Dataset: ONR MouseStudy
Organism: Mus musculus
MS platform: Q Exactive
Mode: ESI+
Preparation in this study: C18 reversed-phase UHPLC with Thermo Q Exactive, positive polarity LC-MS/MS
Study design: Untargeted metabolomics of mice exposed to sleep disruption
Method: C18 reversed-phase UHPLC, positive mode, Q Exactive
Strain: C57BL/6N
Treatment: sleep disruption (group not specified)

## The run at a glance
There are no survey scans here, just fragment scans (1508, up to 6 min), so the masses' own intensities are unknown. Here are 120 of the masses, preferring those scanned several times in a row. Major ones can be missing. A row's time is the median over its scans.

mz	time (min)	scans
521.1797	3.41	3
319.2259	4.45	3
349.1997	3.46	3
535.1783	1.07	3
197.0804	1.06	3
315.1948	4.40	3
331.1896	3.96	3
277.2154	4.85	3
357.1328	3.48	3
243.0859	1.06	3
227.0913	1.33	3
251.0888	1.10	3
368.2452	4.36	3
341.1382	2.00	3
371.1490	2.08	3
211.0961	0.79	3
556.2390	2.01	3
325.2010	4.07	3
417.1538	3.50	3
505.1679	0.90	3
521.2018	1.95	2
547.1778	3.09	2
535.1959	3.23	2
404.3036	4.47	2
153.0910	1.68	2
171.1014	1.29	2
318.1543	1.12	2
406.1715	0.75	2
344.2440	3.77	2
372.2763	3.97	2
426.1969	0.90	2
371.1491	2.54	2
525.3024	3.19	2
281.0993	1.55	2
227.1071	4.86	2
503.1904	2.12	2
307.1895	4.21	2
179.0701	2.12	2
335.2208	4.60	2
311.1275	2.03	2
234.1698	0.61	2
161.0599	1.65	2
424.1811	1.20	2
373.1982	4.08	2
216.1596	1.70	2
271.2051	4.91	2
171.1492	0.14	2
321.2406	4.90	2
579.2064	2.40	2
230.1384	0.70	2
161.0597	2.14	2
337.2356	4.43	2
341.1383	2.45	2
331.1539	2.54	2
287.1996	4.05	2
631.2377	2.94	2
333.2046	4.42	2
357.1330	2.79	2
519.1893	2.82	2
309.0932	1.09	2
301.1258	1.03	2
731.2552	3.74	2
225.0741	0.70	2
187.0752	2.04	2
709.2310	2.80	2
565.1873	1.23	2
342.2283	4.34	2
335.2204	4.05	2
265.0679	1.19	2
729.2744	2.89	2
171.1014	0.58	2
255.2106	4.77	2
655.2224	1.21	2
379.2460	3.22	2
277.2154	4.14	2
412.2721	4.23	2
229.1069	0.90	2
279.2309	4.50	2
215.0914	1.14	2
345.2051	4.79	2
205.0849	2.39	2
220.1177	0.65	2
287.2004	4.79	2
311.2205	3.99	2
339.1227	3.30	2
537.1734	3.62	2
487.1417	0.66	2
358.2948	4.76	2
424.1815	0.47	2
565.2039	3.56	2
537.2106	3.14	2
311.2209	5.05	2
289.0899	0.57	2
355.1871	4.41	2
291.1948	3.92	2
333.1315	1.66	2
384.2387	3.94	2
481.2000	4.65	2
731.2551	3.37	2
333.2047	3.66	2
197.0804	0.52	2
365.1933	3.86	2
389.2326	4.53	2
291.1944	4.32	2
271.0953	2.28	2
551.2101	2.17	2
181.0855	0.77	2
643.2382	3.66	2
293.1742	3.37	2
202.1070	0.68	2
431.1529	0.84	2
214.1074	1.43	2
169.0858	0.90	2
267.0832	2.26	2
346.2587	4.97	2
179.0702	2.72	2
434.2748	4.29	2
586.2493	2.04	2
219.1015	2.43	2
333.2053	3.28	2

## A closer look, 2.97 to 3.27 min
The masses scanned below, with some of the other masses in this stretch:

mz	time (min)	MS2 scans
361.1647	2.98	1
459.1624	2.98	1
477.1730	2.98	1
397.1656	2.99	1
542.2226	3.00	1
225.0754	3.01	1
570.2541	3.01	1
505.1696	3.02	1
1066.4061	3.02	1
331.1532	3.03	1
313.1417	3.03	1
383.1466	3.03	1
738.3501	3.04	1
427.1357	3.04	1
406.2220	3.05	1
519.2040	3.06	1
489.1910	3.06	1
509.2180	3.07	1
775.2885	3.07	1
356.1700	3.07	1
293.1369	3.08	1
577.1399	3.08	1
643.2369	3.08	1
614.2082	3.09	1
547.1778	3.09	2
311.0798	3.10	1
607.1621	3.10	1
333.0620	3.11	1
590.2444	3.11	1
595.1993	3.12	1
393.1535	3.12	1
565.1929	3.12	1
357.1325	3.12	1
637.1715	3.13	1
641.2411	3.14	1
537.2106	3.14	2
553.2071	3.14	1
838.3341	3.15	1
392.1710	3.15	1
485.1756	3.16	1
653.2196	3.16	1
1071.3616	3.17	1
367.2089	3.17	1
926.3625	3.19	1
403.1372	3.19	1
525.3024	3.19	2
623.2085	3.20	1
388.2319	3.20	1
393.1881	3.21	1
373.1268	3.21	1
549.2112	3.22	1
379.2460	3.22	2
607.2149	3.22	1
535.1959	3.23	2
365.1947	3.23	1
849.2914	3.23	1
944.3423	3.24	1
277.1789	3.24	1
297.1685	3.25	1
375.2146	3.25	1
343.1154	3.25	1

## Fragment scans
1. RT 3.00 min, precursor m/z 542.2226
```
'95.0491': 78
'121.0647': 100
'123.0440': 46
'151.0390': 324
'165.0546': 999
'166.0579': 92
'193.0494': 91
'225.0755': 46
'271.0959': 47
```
Tentatively Ligstroside, CC=C1C(OC2OC(CO)C(O)C(O)C2O)OC=C(C(=O)OC)C1CC(=O)OCCc1ccc(O)cc1 or a related isomer (C25H32O12, [M+NH4]+). Class: Prenol lipids.
Structure candidates for C25H32O12 [M+NH4]+, most likely first: Ligstroside, CC=C1C(OC2OC(CO)C(O)C(O)C2O)OC=C(C(=O)OC)C1CC(=O)OCCc1ccc(O)cc1 (24%); CC=C1C(OC2OC(CO)C(O)C(O)C2O)OC=C(C(=O)OC)C1CC(=O)Oc1ccc(CCO)cc1 (9%); none of these (67%)
Peak formulas, by exact mass: 271.0959 = C16H15O4+; 225.0755 = C11H13O5+; 193.0494 = C10H9O4+; 165.0546 = C9H9O3+; 151.0390 = C8H7O3+; 123.0440 = C7H7O2+; 95.0491 = C6H7O+

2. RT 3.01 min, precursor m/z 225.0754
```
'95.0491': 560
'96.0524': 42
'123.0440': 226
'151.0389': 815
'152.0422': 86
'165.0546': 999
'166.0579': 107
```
Composition C11H13O5+; not identified further.
Structure candidates for C11H14O6 [M+H-H2O]+, most likely first: Elenolic acid, COC(=O)C1=COC(C)C(C=O)C1CC(=O)O (15%); none of these (85%)
Peak formulas, by exact mass: 165.0546 = C9H9O3+; 151.0389 = C8H7O3+; 123.0440 = C7H7O2+; 95.0491 = C6H7O+

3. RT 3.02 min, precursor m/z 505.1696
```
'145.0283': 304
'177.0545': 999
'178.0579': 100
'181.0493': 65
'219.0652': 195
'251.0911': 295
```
Composition C25H29O11+; not identified further.
Peak formulas, by exact mass: 251.0911 = C13H15O5+; 219.0652 = C12H11O4+; 181.0493 = C9H9O4+; 177.0545 = C10H9O3+; 145.0283 = C9H5O2+

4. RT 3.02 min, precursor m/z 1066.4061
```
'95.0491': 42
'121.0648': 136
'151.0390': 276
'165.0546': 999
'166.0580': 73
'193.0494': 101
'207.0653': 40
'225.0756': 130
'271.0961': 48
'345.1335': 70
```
Comes out with scan 1, and together they fit one molecule, C25H32O12, as [M+NH4]+ there and [2M+NH4]+ here. The ion is then C50H68NO24+.
Peak formulas, by exact mass: 345.1335 = C19H21O6+; 271.0961 = C16H15O4+; 225.0756 = C11H13O5+; 207.0653 = C11H11O4+; 193.0494 = C10H9O4+; 165.0546 = C9H9O3+; 151.0390 = C8H7O3+; 95.0491 = C6H7O+

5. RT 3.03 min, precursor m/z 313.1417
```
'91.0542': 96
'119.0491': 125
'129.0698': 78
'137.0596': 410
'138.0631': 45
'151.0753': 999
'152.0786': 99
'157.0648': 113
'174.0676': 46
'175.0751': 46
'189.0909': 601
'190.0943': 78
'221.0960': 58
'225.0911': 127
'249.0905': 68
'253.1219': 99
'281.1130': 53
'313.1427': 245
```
Level 3: related to the [M+H-H2O]+ ion of 1-(4-hydroxy-3-methoxyphenyl)-6-methoxy-2,3-dimethyl-3,4-dihydro-1H-naphthalene-2,7-diol, COc1cc(C2c3cc(O)c(OC)cc3CC(C)C2(C)O)ccc1O, with -CH2 (-14.0157 Da). Ion formula C19H21O4+. Treat the relationship as a lead only.
Peak formulas, by exact mass: 313.1427 = C19H21O4+ precursor; 225.0911 = C15H13O2+; 189.0909 = C12H13O2+; 175.0751 = C11H11O2+; 157.0648 = C11H9O+; 151.0753 = C9H11O2+; 129.0698 = C10H9+; 119.0491 = C8H7O+; 91.0542 = C7H7+

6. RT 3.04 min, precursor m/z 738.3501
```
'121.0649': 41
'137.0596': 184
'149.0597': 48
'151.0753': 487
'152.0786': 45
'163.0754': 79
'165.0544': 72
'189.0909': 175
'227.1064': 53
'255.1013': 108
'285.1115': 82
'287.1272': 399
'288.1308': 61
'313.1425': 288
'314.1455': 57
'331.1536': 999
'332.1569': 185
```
Tentative composition C40H52NO12+. This ion alone may not settle the call.
Peak formulas, by exact mass: 331.1536 = C19H23O5+; 313.1425 = C19H21O4+; 287.1272 = C17H19O4+; 285.1115 = C17H17O4+; 255.1013 = C16H15O3+; 227.1064 = C15H15O2+; 189.0909 = C12H13O2+; 165.0544 = C9H9O3+; 163.0754 = C10H11O2+; 151.0753 = C9H11O2+; 149.0597 = C9H9O2+

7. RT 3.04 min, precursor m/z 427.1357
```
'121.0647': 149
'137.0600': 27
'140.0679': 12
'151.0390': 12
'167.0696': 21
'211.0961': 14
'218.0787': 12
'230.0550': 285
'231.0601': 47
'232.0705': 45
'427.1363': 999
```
Ion C21H24NaO8+, likely [M+Na]+ of C21H24O8; structure open.
Structure candidates for C21H24O8 [M+Na]+, most likely first: armaosigenin, COc1cc(C(O)C(CO)Oc2c(OC)cc(C=CC=O)cc2OC)ccc1O (10%); none of these (90%)
Peak formulas, by exact mass: 427.1363 = C21H24NaO8+ precursor; 232.0705 = C11H13NaO4+•; 230.0550 = C11H11NaO4+•; 211.0961 = C11H15O4+; 167.0696 = C9H11O3+; 151.0390 = C8H7O3+

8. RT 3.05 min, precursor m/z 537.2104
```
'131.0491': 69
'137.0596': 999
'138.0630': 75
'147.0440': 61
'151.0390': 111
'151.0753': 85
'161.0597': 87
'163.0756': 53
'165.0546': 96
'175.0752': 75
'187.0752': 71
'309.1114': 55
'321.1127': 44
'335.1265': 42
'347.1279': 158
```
Ion C30H33O9+, likely [M+H]+ of C30H32O9; structure open. Class: 2-arylbenzofuran flavonoids.
Peak formulas, by exact mass: 347.1279 = C22H19O4+; 335.1265 = C21H19O4+; 321.1127 = C20H17O4+; 309.1114 = C19H17O4+; 187.0752 = C12H11O2+; 175.0752 = C11H11O2+; 165.0546 = C9H9O3+; 163.0756 = C10H11O2+; 161.0597 = C10H9O2+; 151.0753 = C9H11O2+; 151.0390 = C8H7O3+; 147.0440 = C9H7O2+; 131.0491 = C9H7O+

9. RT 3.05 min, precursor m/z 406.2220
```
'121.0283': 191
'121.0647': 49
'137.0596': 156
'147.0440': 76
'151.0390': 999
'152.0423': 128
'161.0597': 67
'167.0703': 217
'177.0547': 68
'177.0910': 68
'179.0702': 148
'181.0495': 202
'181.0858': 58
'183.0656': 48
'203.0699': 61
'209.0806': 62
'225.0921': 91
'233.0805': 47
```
Ion C22H32NO6+, likely [M+NH4]+ of C22H28O6; structure open.
Peak formulas, by exact mass: 233.0805 = C13H13O4+; 209.0806 = C11H13O4+; 203.0699 = C12H11O3+; 183.0656 = C9H11O4+; 181.0858 = C10H13O3+; 181.0495 = C9H9O4+; 179.0702 = C10H11O3+; 177.0910 = C11H13O2+; 177.0547 = C10H9O3+; 167.0703 = C9H11O3+; 161.0597 = C10H9O2+; 151.0390 = C8H7O3+; 147.0440 = C9H7O2+; 121.0283 = C7H5O2+

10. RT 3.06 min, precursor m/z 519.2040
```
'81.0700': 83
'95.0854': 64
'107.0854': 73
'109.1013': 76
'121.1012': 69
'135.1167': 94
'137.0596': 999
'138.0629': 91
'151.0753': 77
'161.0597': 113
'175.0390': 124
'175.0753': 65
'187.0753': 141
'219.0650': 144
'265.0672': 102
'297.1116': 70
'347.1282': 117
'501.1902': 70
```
Tentative composition C30H31O8+. This ion alone may not settle the call.
Peak formulas, by exact mass: 501.1902 = C30H29O7+; 347.1282 = C22H19O4+; 297.1116 = C18H17O4+; 219.0650 = C12H11O4+; 187.0753 = C12H11O2+; 175.0753 = C11H11O2+; 175.0390 = C10H7O3+; 161.0597 = C10H9O2+; 151.0753 = C9H11O2+; 135.1167 = C10H15+; 121.1012 = C9H13+; 109.1013 = C8H13+; 107.0854 = C8H11+; 95.0854 = C7H11+; 81.0700 = C6H9+

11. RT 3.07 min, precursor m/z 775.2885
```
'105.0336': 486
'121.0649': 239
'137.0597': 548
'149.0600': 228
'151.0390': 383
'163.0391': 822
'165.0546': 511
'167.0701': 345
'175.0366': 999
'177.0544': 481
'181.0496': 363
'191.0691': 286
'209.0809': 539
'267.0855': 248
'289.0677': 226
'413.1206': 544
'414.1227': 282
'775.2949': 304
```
Ion C40H48NaO14+, likely [M+Na]+ of C40H48O14; structure open.
Structure candidates for C40H48O14 [M+Na]+, most likely first: COc1cc(C(O)C(CO)Oc2ccc(C(O)C(CO)Oc3ccc(C4Oc5c(OC)cc(CCCO)cc5C4CO)cc3OC)cc2OC)ccc1O (in silico) (16%); none of these (84%)
Peak formulas, by exact mass: 775.2949 = C40H48NaO14+ precursor; 289.0677 = C13H14NaO6+; 267.0855 = C13H15O6+; 209.0809 = C11H13O4+; 191.0691 = C11H11O3+; 181.0496 = C9H9O4+; 177.0544 = C10H9O3+; 175.0366 = C8H8NaO3+; 167.0701 = C9H11O3+; 165.0546 = C9H9O3+; 163.0391 = C9H7O3+; 151.0390 = C8H7O3+; 149.0600 = C9H9O2+; 105.0336 = C7H5O+

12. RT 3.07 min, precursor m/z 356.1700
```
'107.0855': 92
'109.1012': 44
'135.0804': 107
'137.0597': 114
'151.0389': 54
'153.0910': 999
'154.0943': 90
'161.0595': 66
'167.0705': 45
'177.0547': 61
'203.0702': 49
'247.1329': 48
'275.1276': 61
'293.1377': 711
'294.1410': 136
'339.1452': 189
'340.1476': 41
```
Ion C17H26NO7+, likely [M+NH4]+ of C17H22O7; structure open.
Peak formulas, by exact mass: 339.1452 = C17H23O7+; 293.1377 = C16H21O5+; 275.1276 = C16H19O4+; 247.1329 = C15H19O3+; 177.0547 = C10H9O3+; 167.0705 = C9H11O3+; 161.0595 = C10H9O2+; 153.0910 = C9H13O2+; 151.0389 = C8H7O3+; 135.0804 = C9H11O+; 109.1012 = C8H13+; 107.0855 = C8H11+

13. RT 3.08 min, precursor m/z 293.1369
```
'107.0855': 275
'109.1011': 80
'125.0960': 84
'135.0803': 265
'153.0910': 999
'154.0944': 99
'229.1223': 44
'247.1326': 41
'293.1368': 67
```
Ion C16H21O5+, likely [M+H]+ of C16H20O5; structure open.
Peak formulas, by exact mass: 293.1368 = C16H21O5+ precursor; 247.1326 = C15H19O3+; 229.1223 = C15H17O2+; 153.0910 = C9H13O2+; 135.0803 = C9H11O+; 125.0960 = C8H13O+; 109.1011 = C8H13+; 107.0855 = C8H11+

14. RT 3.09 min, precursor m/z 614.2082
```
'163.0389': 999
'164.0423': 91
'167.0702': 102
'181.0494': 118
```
Ion C27H36NO15+, likely [M+NH4]+ of C27H32O15; structure open.
Peak formulas, by exact mass: 181.0494 = C9H9O4+; 167.0702 = C9H11O3+; 163.0389 = C9H7O3+

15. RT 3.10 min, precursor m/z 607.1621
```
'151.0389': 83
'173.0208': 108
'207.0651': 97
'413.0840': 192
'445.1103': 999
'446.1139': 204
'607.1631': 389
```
Ion C26H32NaO15+, likely [M+Na]+ of C26H32O15; structure open.
Structure candidates for C26H32O15 [M+Na]+, most likely first: COC(=O)C1=COC(OC2OC(CO)C(O)C(O)C2O)C2C(CO)C(O)C(OC(=O)C=Cc3ccc(O)c(O)c3)C12 (6%); COC(=O)C1=COC(OC2OC(OC)C(O)C(O)C2O)C2C(CO)C(O)C(OC(=O)C=Cc3ccc(O)c(O)c3)C12 (5%); none of these (89%)
Peak formulas, by exact mass: 607.1631 = C26H32NaO15+ precursor; 445.1103 = C20H22NaO10+; 413.0840 = C19H18NaO9+; 207.0651 = C11H11O4+; 173.0208 = C8H6NaO3+; 151.0389 = C8H7O3+

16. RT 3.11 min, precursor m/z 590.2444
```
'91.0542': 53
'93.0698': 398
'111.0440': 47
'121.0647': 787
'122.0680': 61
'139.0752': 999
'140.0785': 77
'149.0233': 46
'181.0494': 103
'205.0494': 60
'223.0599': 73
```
Ion C26H40NO14+, likely [M+NH4]+ of C26H36O14; structure open.
Peak formulas, by exact mass: 223.0599 = C11H11O5+; 205.0494 = C11H9O4+; 181.0494 = C9H9O4+; 149.0233 = C8H5O3+; 139.0752 = C8H11O2+; 111.0440 = C6H7O2+; 93.0698 = C7H9+; 91.0542 = C7H7+

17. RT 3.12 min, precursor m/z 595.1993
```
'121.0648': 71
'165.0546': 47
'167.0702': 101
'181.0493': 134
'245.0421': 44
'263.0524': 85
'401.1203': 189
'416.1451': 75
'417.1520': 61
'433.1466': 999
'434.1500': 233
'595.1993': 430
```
Appears at about the same time as scan 16, and the two masses fit one molecule, C26H36O14, as [M+NH4]+ there and [M+Na]+ here. That would make the ion C26H36NaO14+.
Peak formulas, by exact mass: 595.1993 = C26H36NaO14+ precursor; 433.1466 = C20H26NaO9+; 401.1203 = C19H22NaO8+; 263.0524 = C11H12NaO6+; 245.0421 = C11H10NaO5+; 181.0493 = C9H9O4+; 167.0702 = C9H11O3+; 165.0546 = C9H9O3+

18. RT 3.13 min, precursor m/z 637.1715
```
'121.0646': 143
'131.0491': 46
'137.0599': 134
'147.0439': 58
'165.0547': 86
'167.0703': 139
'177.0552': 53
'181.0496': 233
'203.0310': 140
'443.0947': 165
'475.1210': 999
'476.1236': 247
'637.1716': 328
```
Ion C27H34NaO16+, likely [M+Na]+ of C27H34O16; structure open.
Peak formulas, by exact mass: 637.1716 = C27H34NaO16+ precursor; 475.1210 = C21H24NaO11+; 443.0947 = C20H20NaO10+; 203.0310 = C9H8NaO4+; 181.0496 = C9H9O4+; 177.0552 = C10H9O3+; 167.0703 = C9H11O3+; 165.0547 = C9H9O3+; 147.0439 = C9H7O2+; 131.0491 = C9H7O+

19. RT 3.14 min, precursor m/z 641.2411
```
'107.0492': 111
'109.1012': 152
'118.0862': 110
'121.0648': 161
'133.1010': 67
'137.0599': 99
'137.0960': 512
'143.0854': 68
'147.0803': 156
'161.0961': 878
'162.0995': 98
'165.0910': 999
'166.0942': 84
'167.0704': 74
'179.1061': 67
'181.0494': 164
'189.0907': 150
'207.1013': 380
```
Composition C30H41O15+; not identified further.
Peak formulas, by exact mass: 207.1013 = C12H15O3+; 189.0907 = C12H13O2+; 181.0494 = C9H9O4+; 179.1061 = C11H15O2+; 167.0704 = C9H11O3+; 165.0910 = C10H13O2+; 161.0961 = C11H13O+; 147.0803 = C10H11O+; 143.0854 = C11H11+; 137.0960 = C9H13O+; 133.1010 = C10H13+; 109.1012 = C8H13+; 107.0492 = C7H7O+

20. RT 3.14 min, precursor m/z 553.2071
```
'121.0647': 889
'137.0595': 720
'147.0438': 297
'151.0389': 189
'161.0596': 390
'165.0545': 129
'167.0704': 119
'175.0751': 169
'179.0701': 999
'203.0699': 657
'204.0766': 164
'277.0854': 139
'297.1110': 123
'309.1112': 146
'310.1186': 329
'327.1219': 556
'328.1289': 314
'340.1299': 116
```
Tentative composition C30H33O10+.
Peak formulas, by exact mass: 340.1299 = C20H20O5+•; 328.1289 = C19H20O5+•; 327.1219 = C19H19O5+; 310.1186 = C19H18O4+•; 309.1112 = C19H17O4+; 297.1110 = C18H17O4+; 277.0854 = C18H13O3+; 203.0699 = C12H11O3+; 179.0701 = C10H11O3+; 175.0751 = C11H11O2+; 167.0704 = C9H11O3+; 165.0545 = C9H9O3+; 161.0596 = C10H9O2+; 151.0389 = C8H7O3+; 147.0438 = C9H7O2+

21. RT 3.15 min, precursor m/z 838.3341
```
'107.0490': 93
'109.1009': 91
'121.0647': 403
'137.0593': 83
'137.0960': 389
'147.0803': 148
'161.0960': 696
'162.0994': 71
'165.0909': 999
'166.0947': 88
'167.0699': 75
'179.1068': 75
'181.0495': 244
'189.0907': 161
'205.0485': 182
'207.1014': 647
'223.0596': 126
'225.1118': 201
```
Low-mass fragments fit 109.1009 C8H13+. Formula: undetermined. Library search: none.

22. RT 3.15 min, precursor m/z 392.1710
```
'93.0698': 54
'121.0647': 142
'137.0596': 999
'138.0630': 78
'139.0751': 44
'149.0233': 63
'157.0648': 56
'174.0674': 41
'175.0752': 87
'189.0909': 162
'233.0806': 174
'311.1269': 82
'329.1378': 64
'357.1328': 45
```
C20H22O7, [M+NH4]+: Nortrachelogenin or an isomer (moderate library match). COc1cc(CC2COC(=O)C2(O)Cc2ccc(O)c(OC)c2)ccc1O.
Peak formulas, by exact mass: 357.1328 = C20H21O6+; 329.1378 = C19H21O5+; 311.1269 = C19H19O4+; 233.0806 = C13H13O4+; 189.0909 = C12H13O2+; 175.0752 = C11H11O2+; 157.0648 = C11H9O+

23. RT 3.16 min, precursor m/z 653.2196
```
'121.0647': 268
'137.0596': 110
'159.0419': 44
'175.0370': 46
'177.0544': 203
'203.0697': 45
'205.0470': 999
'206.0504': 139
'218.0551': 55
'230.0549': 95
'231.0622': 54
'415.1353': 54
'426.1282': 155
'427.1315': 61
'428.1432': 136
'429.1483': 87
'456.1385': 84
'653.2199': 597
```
Ion C32H38NaO13+, likely [M+Na]+ of C32H38O13; structure open. Class: Furanoid lignans.
Peak formulas, by exact mass: 653.2199 = C32H38NaO13+ precursor; 428.1432 = C21H25NaO8+•; 415.1353 = C20H24NaO8+; 231.0622 = C11H12NaO4+; 205.0470 = C9H10NaO4+; 203.0697 = C12H11O3+; 177.0544 = C10H9O3+; 175.0370 = C8H8NaO3+; 159.0419 = C8H8NaO2+

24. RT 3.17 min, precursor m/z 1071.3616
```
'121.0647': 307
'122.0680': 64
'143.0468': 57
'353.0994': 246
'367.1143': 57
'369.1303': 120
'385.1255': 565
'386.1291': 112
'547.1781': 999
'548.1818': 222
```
Tentative composition C50H64NaO24+. This ion alone may not settle the call.

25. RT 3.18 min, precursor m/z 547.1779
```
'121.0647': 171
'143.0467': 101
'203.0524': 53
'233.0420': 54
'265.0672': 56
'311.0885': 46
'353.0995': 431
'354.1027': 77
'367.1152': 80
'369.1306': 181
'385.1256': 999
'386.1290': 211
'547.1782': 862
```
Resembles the [M+Na]+ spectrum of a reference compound (COC(=O)C1=COC(OC2OC(CO)C(O)C(O)C2O)C(=CCOC(=O)C=Cc2ccccc2)C1CC(=O)OCCc1ccc(O)cc1, m/z 693.2154); the precursor differs by -C9H6O2. So [M+Na]+ of C25H32O12. Treat the relationship as a lead only.
Peak formulas, by exact mass: 547.1782 = C25H32NaO12+ precursor; 385.1256 = C19H22NaO7+; 369.1306 = C19H22NaO6+; 367.1152 = C19H20NaO6+; 353.0995 = C18H18NaO6+; 265.0672 = C11H14NaO6+; 233.0420 = C10H10NaO5+; 143.0467 = C8H8NaO+

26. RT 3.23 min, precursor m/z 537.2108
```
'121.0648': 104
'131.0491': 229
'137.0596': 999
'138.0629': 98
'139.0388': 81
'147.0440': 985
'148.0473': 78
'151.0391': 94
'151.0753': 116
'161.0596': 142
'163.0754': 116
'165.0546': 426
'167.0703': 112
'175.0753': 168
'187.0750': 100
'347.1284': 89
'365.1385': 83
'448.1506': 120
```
Tentative composition C30H33O9+. A better scan would help confirm this.
Peak formulas, by exact mass: 448.1506 = C26H24O7+•; 365.1385 = C22H21O5+; 347.1284 = C22H19O4+; 187.0750 = C12H11O2+; 175.0753 = C11H11O2+; 167.0703 = C9H11O3+; 165.0546 = C9H9O3+; 163.0754 = C10H11O2+; 161.0596 = C10H9O2+; 151.0753 = C9H11O2+; 151.0391 = C8H7O3+; 147.0440 = C9H7O2+; 139.0388 = C7H7O3+; 131.0491 = C9H7O+

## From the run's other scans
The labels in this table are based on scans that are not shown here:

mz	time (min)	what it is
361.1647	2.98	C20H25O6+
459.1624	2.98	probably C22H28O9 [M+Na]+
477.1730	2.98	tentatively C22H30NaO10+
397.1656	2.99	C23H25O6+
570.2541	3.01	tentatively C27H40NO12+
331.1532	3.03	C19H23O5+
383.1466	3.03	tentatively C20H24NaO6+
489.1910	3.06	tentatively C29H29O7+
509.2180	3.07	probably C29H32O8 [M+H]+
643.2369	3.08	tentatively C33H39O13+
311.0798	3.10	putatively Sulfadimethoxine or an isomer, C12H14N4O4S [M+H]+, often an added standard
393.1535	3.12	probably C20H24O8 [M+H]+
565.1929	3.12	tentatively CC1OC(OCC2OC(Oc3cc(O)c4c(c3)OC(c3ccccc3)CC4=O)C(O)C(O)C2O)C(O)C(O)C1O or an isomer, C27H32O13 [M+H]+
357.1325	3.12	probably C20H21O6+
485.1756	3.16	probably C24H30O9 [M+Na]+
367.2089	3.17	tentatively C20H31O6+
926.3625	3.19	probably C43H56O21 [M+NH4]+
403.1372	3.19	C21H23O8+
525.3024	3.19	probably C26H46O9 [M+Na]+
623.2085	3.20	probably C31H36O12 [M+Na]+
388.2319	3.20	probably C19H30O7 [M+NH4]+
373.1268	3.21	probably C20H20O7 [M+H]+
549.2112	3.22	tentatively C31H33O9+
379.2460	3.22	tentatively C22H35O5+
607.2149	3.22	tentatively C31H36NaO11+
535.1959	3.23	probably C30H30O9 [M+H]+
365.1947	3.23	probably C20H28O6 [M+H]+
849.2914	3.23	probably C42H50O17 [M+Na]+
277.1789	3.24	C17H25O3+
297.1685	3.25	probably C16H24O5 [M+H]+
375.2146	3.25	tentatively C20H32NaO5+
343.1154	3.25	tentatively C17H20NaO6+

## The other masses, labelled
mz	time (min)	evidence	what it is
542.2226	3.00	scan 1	tentatively Ligstroside or an isomer, C25H32O12 [M+NH4]+
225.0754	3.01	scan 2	C11H13O5+
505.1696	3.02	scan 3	C25H29O11+
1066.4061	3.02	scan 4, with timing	probably [2M+NH4]+ of the molecule that gives 542.2226 (tentatively Ligstroside or an isomer)
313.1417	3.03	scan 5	C19H21O4+
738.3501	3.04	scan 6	tentatively C40H52NO12+
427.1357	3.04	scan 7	probably C21H24O8 [M+Na]+
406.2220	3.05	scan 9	probably C22H28O6 [M+NH4]+
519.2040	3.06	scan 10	tentatively C30H31O8+
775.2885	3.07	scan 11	probably C40H48O14 [M+Na]+
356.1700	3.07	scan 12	probably C17H22O7 [M+NH4]+
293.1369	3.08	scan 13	probably C16H20O5 [M+H]+
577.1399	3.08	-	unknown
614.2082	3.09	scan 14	probably C27H32O15 [M+NH4]+
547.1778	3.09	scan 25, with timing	probably C25H32O12 [M+Na]+, though it may just be [M+K]+ of the molecule that gives 509.2180 (C29H32O8)
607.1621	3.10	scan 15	probably C26H32O15 [M+Na]+
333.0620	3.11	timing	probably [M+Na]+ of the molecule that gives 311.0798 (putatively Sulfadimethoxine or an isomer), often an added standard
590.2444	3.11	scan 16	probably C26H36O14 [M+NH4]+
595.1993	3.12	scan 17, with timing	probably [M+Na]+ of the molecule that gives 590.2444 (C26H36O14)
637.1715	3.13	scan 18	probably C27H34O16 [M+Na]+
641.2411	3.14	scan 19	C30H41O15+
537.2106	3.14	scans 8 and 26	probably C30H32O9 [M+H]+
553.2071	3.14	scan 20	tentatively C30H33O10+
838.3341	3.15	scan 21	unknown
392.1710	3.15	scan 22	tentatively Nortrachelogenin or an isomer, C20H22O7 [M+NH4]+
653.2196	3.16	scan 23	probably C32H38O13 [M+Na]+
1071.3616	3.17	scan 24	tentatively C50H64NaO24+
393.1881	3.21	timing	probably [M+Na]+ of the molecule that gives 388.2319 (C19H30O7)
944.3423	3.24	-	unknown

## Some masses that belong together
- At 3.00 min, 2 masses probably come from one molecule, tentatively Ligstroside or an isomer (C25H32O12): 542.2226 [M+NH4]+ and 1066.4061 [2M+NH4]+.
- At 3.10 min, 2 masses probably come from one molecule, putatively Sulfadimethoxine or an isomer (C12H14N4O4S), often an added standard: 311.0798 [M+H]+ and 333.0620 [M+Na]+.
- At 3.11 min, 2 masses probably come from one molecule, C26H36O14: 590.2444 [M+NH4]+ and 595.1993 [M+Na]+.
- At 3.20 min, 2 masses probably come from one molecule, C19H30O7: 388.2319 [M+NH4]+ and 393.1881 [M+Na]+.